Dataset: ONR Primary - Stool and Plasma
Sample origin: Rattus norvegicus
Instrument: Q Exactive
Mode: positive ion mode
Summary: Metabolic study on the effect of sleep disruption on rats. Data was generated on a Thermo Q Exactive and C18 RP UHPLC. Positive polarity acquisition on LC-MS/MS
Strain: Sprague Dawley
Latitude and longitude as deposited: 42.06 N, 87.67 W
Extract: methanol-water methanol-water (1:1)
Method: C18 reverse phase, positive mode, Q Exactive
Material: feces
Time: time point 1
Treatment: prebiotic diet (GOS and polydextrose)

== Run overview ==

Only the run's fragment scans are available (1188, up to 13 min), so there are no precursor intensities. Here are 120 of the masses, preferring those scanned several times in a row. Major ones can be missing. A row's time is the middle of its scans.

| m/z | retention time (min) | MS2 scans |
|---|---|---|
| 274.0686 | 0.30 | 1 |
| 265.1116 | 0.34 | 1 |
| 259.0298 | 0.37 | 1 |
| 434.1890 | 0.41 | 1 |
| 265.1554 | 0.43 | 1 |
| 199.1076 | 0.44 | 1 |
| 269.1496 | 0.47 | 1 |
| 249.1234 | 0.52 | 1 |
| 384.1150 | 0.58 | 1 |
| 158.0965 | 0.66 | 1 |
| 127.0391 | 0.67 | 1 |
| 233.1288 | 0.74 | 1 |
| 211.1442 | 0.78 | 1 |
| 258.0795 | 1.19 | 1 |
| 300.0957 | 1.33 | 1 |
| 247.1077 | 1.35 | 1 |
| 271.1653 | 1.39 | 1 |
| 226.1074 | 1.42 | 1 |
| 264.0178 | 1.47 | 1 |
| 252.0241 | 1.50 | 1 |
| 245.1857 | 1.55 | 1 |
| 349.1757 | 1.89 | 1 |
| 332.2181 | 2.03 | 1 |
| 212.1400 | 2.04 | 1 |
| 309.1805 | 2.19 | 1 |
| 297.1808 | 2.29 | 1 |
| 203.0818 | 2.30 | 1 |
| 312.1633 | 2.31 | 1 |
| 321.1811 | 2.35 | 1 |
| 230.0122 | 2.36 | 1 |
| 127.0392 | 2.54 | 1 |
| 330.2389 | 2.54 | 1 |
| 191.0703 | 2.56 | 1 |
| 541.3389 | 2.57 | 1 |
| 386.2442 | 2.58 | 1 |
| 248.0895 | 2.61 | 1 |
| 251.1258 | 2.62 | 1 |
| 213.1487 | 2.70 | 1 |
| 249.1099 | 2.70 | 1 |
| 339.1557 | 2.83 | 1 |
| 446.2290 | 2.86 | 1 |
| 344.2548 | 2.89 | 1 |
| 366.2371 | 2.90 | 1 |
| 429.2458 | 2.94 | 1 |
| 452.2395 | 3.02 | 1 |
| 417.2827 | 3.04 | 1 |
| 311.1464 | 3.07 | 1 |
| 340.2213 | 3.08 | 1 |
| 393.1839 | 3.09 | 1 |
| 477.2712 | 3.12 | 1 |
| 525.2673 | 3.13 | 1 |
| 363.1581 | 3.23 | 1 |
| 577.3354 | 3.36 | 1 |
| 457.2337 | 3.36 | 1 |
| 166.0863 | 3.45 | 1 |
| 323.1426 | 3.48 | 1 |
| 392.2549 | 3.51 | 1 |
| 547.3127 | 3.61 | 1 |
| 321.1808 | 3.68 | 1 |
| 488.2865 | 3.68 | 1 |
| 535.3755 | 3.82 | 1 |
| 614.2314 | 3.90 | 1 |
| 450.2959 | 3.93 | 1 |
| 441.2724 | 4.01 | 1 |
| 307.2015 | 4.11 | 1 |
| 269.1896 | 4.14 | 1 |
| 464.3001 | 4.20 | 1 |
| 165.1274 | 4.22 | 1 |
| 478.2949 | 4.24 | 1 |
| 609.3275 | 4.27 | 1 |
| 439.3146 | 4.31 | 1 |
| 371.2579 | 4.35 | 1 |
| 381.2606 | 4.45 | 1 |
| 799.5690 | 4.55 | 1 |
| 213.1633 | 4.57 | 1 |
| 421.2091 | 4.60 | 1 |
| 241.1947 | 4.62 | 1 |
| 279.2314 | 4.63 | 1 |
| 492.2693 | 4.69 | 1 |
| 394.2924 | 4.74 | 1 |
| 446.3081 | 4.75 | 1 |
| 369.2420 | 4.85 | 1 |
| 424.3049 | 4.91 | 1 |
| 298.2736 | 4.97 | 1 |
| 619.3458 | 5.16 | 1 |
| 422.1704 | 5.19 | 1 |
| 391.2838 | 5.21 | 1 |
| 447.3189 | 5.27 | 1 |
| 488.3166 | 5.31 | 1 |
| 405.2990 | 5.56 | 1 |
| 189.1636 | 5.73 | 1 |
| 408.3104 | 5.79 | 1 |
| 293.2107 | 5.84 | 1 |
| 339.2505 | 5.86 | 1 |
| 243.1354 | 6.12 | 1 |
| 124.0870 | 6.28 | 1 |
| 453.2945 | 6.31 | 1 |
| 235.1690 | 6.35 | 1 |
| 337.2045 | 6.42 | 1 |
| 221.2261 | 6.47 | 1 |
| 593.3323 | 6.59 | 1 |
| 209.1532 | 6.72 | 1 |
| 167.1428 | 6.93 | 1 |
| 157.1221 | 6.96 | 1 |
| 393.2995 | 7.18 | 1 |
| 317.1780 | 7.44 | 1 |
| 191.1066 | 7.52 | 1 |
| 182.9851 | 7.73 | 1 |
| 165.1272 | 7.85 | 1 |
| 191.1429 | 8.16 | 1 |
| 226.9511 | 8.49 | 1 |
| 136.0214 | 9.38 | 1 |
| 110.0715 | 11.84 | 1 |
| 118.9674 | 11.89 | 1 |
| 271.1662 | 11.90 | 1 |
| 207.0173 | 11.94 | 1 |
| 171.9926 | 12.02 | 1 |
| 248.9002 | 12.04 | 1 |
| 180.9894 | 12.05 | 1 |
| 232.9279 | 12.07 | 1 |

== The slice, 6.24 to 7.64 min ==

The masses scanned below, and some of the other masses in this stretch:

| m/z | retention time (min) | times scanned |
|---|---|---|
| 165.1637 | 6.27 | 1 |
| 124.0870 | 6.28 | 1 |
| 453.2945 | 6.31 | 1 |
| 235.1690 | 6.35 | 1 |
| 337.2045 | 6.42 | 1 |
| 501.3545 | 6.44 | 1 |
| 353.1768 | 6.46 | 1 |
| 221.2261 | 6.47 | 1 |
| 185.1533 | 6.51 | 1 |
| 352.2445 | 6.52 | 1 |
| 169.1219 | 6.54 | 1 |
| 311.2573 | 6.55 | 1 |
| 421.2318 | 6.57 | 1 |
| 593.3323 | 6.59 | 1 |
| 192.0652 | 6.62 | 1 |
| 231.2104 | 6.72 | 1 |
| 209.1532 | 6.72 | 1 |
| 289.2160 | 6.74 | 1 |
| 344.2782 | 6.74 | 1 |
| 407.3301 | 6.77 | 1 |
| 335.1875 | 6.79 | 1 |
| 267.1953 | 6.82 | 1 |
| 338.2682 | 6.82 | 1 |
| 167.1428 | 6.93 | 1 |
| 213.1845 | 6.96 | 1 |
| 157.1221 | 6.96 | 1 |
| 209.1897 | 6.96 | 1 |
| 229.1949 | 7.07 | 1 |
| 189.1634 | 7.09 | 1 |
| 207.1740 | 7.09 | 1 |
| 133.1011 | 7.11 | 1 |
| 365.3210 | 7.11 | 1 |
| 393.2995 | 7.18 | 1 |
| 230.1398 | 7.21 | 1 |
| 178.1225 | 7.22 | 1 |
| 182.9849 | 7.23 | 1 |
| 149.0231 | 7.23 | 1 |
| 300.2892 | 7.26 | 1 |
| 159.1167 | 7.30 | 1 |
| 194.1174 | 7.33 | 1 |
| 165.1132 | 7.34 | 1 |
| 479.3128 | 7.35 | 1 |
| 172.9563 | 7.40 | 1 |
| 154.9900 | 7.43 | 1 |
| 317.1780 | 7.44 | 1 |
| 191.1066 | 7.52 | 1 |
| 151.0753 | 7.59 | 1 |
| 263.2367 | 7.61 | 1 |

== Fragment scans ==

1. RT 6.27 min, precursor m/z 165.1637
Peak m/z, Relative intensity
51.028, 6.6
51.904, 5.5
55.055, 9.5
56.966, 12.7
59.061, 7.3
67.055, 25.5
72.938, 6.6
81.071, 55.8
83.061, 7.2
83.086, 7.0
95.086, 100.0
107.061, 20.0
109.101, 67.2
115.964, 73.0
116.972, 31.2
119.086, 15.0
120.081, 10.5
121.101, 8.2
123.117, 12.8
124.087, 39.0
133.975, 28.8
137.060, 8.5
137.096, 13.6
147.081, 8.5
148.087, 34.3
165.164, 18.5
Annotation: Losses from the precursor: C3H6 to 123.117, C4H8 to 109.101. Low-mass fragments fit 123.117 C9H15+, 121.101 C9H13+, 109.101 C8H13+, 95.086 C7H11+, 83.086 C6H11+, 81.071 C6H9+, 67.055 C5H7+, 55.055 C4H7+.

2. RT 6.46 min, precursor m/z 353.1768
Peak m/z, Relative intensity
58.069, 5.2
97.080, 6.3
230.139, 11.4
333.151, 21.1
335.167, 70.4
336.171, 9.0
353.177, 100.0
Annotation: Tentative formulas, best first: C20H22FN4O+ 0.67. The first would be C20H21FN4O as [M+H]+. Losses from the precursor: H2O to 335.167.

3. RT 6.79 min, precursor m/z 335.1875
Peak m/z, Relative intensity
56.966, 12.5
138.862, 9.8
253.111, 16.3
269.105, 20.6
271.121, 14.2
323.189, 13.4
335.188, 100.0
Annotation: Reads as calcium adduct ion (CaC18H31O3+). Confidence 0.62.

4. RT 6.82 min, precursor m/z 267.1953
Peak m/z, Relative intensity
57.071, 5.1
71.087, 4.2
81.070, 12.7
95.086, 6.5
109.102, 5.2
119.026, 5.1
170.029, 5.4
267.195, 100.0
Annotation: Tentative composition C16H27O3+. Confidence 0.85.
Assigned peaks: 267.195 precursor; 109.102 C8H13+ (loss of C8H14O3); 95.086 C7H11+ (loss of C9H16O3); 81.070 C6H9+ (loss of C10H18O3); 57.071 C4H9+

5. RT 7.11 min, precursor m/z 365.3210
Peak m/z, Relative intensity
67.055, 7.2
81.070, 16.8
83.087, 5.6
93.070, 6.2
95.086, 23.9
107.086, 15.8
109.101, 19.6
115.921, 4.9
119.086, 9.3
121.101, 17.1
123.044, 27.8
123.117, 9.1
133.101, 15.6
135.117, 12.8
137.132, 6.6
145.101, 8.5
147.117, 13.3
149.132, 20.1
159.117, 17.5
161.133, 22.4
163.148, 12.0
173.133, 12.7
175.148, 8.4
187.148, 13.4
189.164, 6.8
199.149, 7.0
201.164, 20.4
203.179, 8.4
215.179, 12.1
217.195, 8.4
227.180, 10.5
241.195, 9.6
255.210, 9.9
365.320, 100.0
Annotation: Tentative composition C27H41+. Another ion of the same compound would help confirm this. Confidence 0.87.
Assigned peaks: 365.320 precursor; 241.195 C18H25+ (loss of C9H16); 227.180 C17H23+ (loss of C10H18); 217.195 C16H25+ (loss of C11H16); 203.179 C15H23+ (loss of C12H18); 201.164 C15H21+ (loss of C12H20); 199.149 C15H19+ (loss of C12H22); 189.164 C14H21+ (loss of C13H20); 187.148 C14H19+ (loss of C13H22); 175.148 C13H19+ (loss of C14H22); 173.133 C13H17+ (loss of C14H24); 163.148 C12H19+; 161.133 C12H17+; 159.117 C12H15+; 149.132 C11H17+; 147.117 C11H15+; 145.101 C11H13+; 137.132 C10H17+; 135.117 C10H15+; 133.101 C10H13+; 123.117 C9H15+; 121.101 C9H13+; 119.086 C9H11+; 109.101 C8H13+; 107.086 C8H11+; 95.086 C7H11+; 93.070 C7H9+; 83.087 C6H11+; 81.070 C6H9+; 67.055 C5H7+

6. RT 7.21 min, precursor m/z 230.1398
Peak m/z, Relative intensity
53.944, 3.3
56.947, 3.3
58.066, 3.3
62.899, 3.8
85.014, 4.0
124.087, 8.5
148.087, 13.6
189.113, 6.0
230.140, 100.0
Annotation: Tentative composition C12H16N5+. This scan alone may not settle the call. Confidence 0.86.
Assigned peaks: 230.140 precursor; 189.113 C10H13N4+ (loss of C2H3N); 148.087 C8H10N3+ (loss of C4H6N2); 124.087 C6H10N3+ (loss of C6H6N2); 58.066 C3H8N+ (loss of C9H8N4)

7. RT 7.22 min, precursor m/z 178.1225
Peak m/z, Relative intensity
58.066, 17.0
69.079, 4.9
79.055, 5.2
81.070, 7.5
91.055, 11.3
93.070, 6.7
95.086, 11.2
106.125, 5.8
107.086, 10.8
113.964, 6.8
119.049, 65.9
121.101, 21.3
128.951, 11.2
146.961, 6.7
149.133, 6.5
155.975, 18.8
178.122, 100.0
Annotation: Likely formula C11H16NO ([M]+, ion C11H16NO+). Confidence 0.85.
Assigned peaks: 178.122 precursor; 121.101 C9H13+ (loss of C2H3NO); 119.049 C8H7O+ (loss of C3H9N); 107.086 C8H11+ (loss of C3H5NO); 95.086 C7H11+ (loss of C4H5NO); 93.070 C7H9+ (loss of C4H7NO); 91.055 C7H7+ (loss of C4H9NO); 81.070 C6H9+ (loss of C5H7NO); 79.055 C6H7+ (loss of C5H9NO); 58.066 C3H8N+ (loss of C8H8O)
Candidates for C11H16NO [M]+, with the chance of each: (2-formylphenyl)methyl-trimethylazanium, C[N+](C)(C)Cc1ccccc1C=O: 0.35; trimethyl(phenacyl)azanium, C[N+](C)(C)CC(=O)c1ccccc1: 0.14; (3-formylphenyl)methyl-trimethylazanium, C[N+](C)(C)Cc1cccc(C=O)c1: 0.12; (4-formylphenyl)methyl-trimethylazanium, C[N+](C)(C)Cc1ccc(C=O)cc1: 0.10; other: 0.29

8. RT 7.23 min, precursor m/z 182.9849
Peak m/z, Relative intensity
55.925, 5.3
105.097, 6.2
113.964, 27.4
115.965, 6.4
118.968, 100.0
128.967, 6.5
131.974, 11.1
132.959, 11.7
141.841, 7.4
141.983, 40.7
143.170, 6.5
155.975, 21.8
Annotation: Reads as inorganic or metal-containing ion. Confidence 0.80.

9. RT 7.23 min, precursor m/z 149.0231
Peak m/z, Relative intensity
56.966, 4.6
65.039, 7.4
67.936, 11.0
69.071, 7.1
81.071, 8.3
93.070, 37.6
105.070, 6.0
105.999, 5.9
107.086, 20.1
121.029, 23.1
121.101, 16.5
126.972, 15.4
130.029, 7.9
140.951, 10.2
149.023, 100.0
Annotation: Tentative composition C8H5O3+.

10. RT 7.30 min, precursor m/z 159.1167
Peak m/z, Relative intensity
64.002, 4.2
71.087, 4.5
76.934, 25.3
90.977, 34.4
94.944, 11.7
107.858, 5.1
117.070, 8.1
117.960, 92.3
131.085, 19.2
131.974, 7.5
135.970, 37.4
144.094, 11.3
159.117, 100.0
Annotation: Ion formula C12H15+; adduct and structure open. This scan alone may not settle the call. Some main peaks are unassigned, so the spectrum may be mixed.

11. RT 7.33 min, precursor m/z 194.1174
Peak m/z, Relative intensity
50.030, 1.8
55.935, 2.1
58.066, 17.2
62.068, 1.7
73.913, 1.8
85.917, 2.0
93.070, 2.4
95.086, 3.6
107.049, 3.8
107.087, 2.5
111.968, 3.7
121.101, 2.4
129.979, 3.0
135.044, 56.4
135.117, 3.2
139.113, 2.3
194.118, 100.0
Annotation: [M]+ of C11H16NO2; best candidate, uncertain: (4-carboxyphenyl)methyl-trimethylazanium, C[N+](C)(C)Cc1ccc(C(=O)O)cc1. Confidence 0.56.
Assigned peaks: 194.118 precursor; 135.117 C10H15+ (loss of CHNO2); 135.044 C8H7O2+ (loss of C3H9N); 121.101 C9H13+ (loss of C2H3NO2); 107.049 C7H7O+ (loss of C4H9NO); 95.086 C7H11+ (loss of C4H5NO2); 93.070 C7H9+ (loss of C4H7NO2); 58.066 C3H8N+ (loss of C8H8O2)
Candidates for C11H16NO2 [M]+, with the chance of each: (4-carboxyphenyl)methyl-trimethylazanium, C[N+](C)(C)Cc1ccc(C(=O)O)cc1: 0.56; (3-carboxyphenyl)methyl-trimethylazanium, C[N+](C)(C)Cc1cccc(C(=O)O)c1: 0.06; other: 0.38

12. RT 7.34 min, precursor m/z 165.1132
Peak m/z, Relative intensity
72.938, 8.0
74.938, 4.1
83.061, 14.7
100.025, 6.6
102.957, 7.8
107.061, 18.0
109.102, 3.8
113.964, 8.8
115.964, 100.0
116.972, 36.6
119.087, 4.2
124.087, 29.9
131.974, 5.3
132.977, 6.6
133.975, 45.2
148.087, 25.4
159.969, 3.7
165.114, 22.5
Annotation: Tentative composition C8H13N4+. Some main peaks are unassigned, so the spectrum may be mixed.

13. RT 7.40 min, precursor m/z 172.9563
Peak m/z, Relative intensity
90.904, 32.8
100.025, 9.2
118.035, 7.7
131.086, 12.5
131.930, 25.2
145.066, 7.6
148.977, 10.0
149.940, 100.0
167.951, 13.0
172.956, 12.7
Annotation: Reads as inorganic or metal-containing ion. Confidence 0.80.

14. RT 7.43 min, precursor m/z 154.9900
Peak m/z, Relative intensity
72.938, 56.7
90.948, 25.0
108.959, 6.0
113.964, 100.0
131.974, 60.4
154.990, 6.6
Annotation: Reads as inorganic or metal-containing ion. Confidence 0.80.

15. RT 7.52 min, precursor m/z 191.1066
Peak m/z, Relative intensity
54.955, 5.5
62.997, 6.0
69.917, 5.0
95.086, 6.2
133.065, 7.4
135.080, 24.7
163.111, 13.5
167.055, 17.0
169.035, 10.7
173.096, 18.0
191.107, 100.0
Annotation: Ion formula C12H15O2+; adduct and structure open.

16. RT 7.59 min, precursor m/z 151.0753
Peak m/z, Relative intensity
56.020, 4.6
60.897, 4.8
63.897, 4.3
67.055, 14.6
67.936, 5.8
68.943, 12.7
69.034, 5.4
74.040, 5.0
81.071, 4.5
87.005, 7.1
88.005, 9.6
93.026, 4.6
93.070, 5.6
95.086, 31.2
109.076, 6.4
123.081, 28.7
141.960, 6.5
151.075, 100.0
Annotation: Likely formula C9H10O2 ([M+H]+, ion C9H11O2+). Confidence 0.71.
Assigned peaks: 151.075 precursor; 123.081 C8H11O+ (loss of CO); 95.086 C7H11+ (loss of C2O2); 93.070 C7H9+ (loss of C2H2O2); 81.071 C6H9+ (loss of C3H2O2); 69.034 C4H5O+ (loss of C5H6O); 67.055 C5H7+ (loss of C4H4O2)
Candidates for C9H10O2 [M+H]+, with the chance of each: 5-oxatricyclo[5.2.1.03,8]dec-1(9)-en-4-one, O=C1OCC2CC3=CC2C1C3: 0.13; 2-Ethyl-4-(2-furanyl)-2-propenal, CCC(C=O)=Cc1ccco1: 0.09; 3-(5-methylfuran-3-yl)but-2-enal, CC(=CC=O)c1coc(C)c1: 0.06; other: 0.72

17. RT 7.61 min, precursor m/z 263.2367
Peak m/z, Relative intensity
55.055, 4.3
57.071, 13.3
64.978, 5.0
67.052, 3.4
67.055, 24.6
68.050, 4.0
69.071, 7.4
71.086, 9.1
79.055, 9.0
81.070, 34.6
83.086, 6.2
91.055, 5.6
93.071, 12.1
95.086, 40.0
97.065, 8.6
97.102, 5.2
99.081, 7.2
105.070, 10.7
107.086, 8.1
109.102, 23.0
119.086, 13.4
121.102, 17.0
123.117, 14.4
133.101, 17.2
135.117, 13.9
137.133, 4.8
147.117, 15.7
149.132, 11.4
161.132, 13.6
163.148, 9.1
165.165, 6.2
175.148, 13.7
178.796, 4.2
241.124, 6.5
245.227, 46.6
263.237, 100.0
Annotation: Ion formula C18H31O+; adduct and structure open. Confidence 1.00. Class: Fatty Acyls.
Assigned peaks: 263.237 precursor; 245.227 C18H29+ (loss of H2O); 175.148 C13H19+ (loss of C5H12O); 165.165 C12H21+ (loss of C6H10O); 163.148 C12H19+ (loss of C6H12O); 161.132 C12H17+ (loss of C6H14O); 149.132 C11H17+ (loss of C7H14O); 147.117 C11H15+ (loss of C7H16O); 137.133 C10H17+ (loss of C8H14O); 135.117 C10H15+ (loss of C8H16O); 133.101 C10H13+ (loss of C8H18O); 123.117 C9H15+ (loss of C9H16O); 121.102 C9H13+ (loss of C9H18O); 119.086 C9H11+ (loss of C9H20O); 109.102 C8H13+ (loss of C10H18O); 107.086 C8H11+ (loss of C10H20O); 105.070 C8H9+ (loss of C10H22O); 99.081 C6H11O+ (loss of C12H20); 97.102 C7H13+ (loss of C11H18O); 97.065 C6H9O+ (loss of C12H22); 95.086 C7H11+ (loss of C11H20O); 93.071 C7H9+ (loss of C11H22O); 91.055 C7H7+ (loss of C11H24O); 83.086 C6H11+ (loss of C12H20O); 81.070 C6H9+ (loss of C12H22O); 79.055 C6H7+ (loss of C12H24O); 71.086 C5H11+ (loss of C13H20O); 69.071 C5H9+ (loss of C13H22O); 67.055 C5H7+ (loss of C13H24O); 57.071 C4H9+; 55.055 C4H7+

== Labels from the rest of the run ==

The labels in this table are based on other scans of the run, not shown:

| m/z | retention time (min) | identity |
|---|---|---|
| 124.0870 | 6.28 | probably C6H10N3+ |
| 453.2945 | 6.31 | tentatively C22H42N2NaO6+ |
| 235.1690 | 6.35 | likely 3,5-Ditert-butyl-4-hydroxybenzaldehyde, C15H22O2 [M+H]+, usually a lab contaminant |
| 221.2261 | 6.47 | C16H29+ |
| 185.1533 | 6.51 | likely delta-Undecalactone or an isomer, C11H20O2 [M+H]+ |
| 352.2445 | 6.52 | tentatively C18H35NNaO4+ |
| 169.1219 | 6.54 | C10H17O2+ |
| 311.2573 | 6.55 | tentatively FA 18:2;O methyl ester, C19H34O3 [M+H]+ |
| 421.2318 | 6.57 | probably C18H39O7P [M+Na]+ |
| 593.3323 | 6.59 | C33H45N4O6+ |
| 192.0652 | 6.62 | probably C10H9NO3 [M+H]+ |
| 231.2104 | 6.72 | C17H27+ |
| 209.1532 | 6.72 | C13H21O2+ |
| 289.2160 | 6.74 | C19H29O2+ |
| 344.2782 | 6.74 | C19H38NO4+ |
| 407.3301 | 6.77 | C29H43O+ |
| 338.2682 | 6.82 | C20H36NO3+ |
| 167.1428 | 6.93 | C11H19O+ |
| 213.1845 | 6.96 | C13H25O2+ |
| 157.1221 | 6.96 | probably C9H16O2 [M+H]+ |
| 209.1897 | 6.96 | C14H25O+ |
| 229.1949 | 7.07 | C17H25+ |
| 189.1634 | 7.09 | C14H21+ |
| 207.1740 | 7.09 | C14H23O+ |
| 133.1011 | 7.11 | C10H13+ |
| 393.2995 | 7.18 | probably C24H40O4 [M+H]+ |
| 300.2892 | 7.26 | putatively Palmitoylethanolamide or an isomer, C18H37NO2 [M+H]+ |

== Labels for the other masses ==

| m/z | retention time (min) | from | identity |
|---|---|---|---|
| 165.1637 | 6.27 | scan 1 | unknown |
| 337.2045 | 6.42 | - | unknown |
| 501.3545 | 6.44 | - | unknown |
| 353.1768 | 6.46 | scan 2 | unknown |
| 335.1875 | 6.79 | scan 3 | probably a calcium adduct ion |
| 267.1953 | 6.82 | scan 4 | tentatively C16H27O3+ |
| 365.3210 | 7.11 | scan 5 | tentatively C27H41+ |
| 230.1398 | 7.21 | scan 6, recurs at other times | tentatively C12H16N5+ (perhaps background, or a peak's tail) |
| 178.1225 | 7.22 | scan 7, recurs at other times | probably C11H16NO [M]+ (perhaps background, or a peak's tail) |
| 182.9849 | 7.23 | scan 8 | probably an inorganic or metal-containing ion |
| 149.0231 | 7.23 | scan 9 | tentatively C8H5O3+ |
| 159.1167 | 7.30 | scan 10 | probably C12H15+ (the spectrum may be mixed) |
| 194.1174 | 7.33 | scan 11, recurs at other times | tentatively (4-carboxyphenyl)methyl-trimethylazanium, C11H16NO2 [M]+, usually a lab contaminant (perhaps background, or a peak's tail) |
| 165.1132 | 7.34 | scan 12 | tentatively C8H13N4+ (the spectrum may be mixed) |
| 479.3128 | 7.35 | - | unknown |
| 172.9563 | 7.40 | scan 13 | probably an inorganic or metal-containing ion |
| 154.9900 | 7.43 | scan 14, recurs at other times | probably an inorganic or metal-containing ion (perhaps background, or a peak's tail) |
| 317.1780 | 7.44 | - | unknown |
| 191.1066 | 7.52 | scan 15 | probably C12H15O2+ |
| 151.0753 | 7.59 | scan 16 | probably C9H10O2 [M+H]+ |
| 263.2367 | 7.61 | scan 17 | C18H31O+ |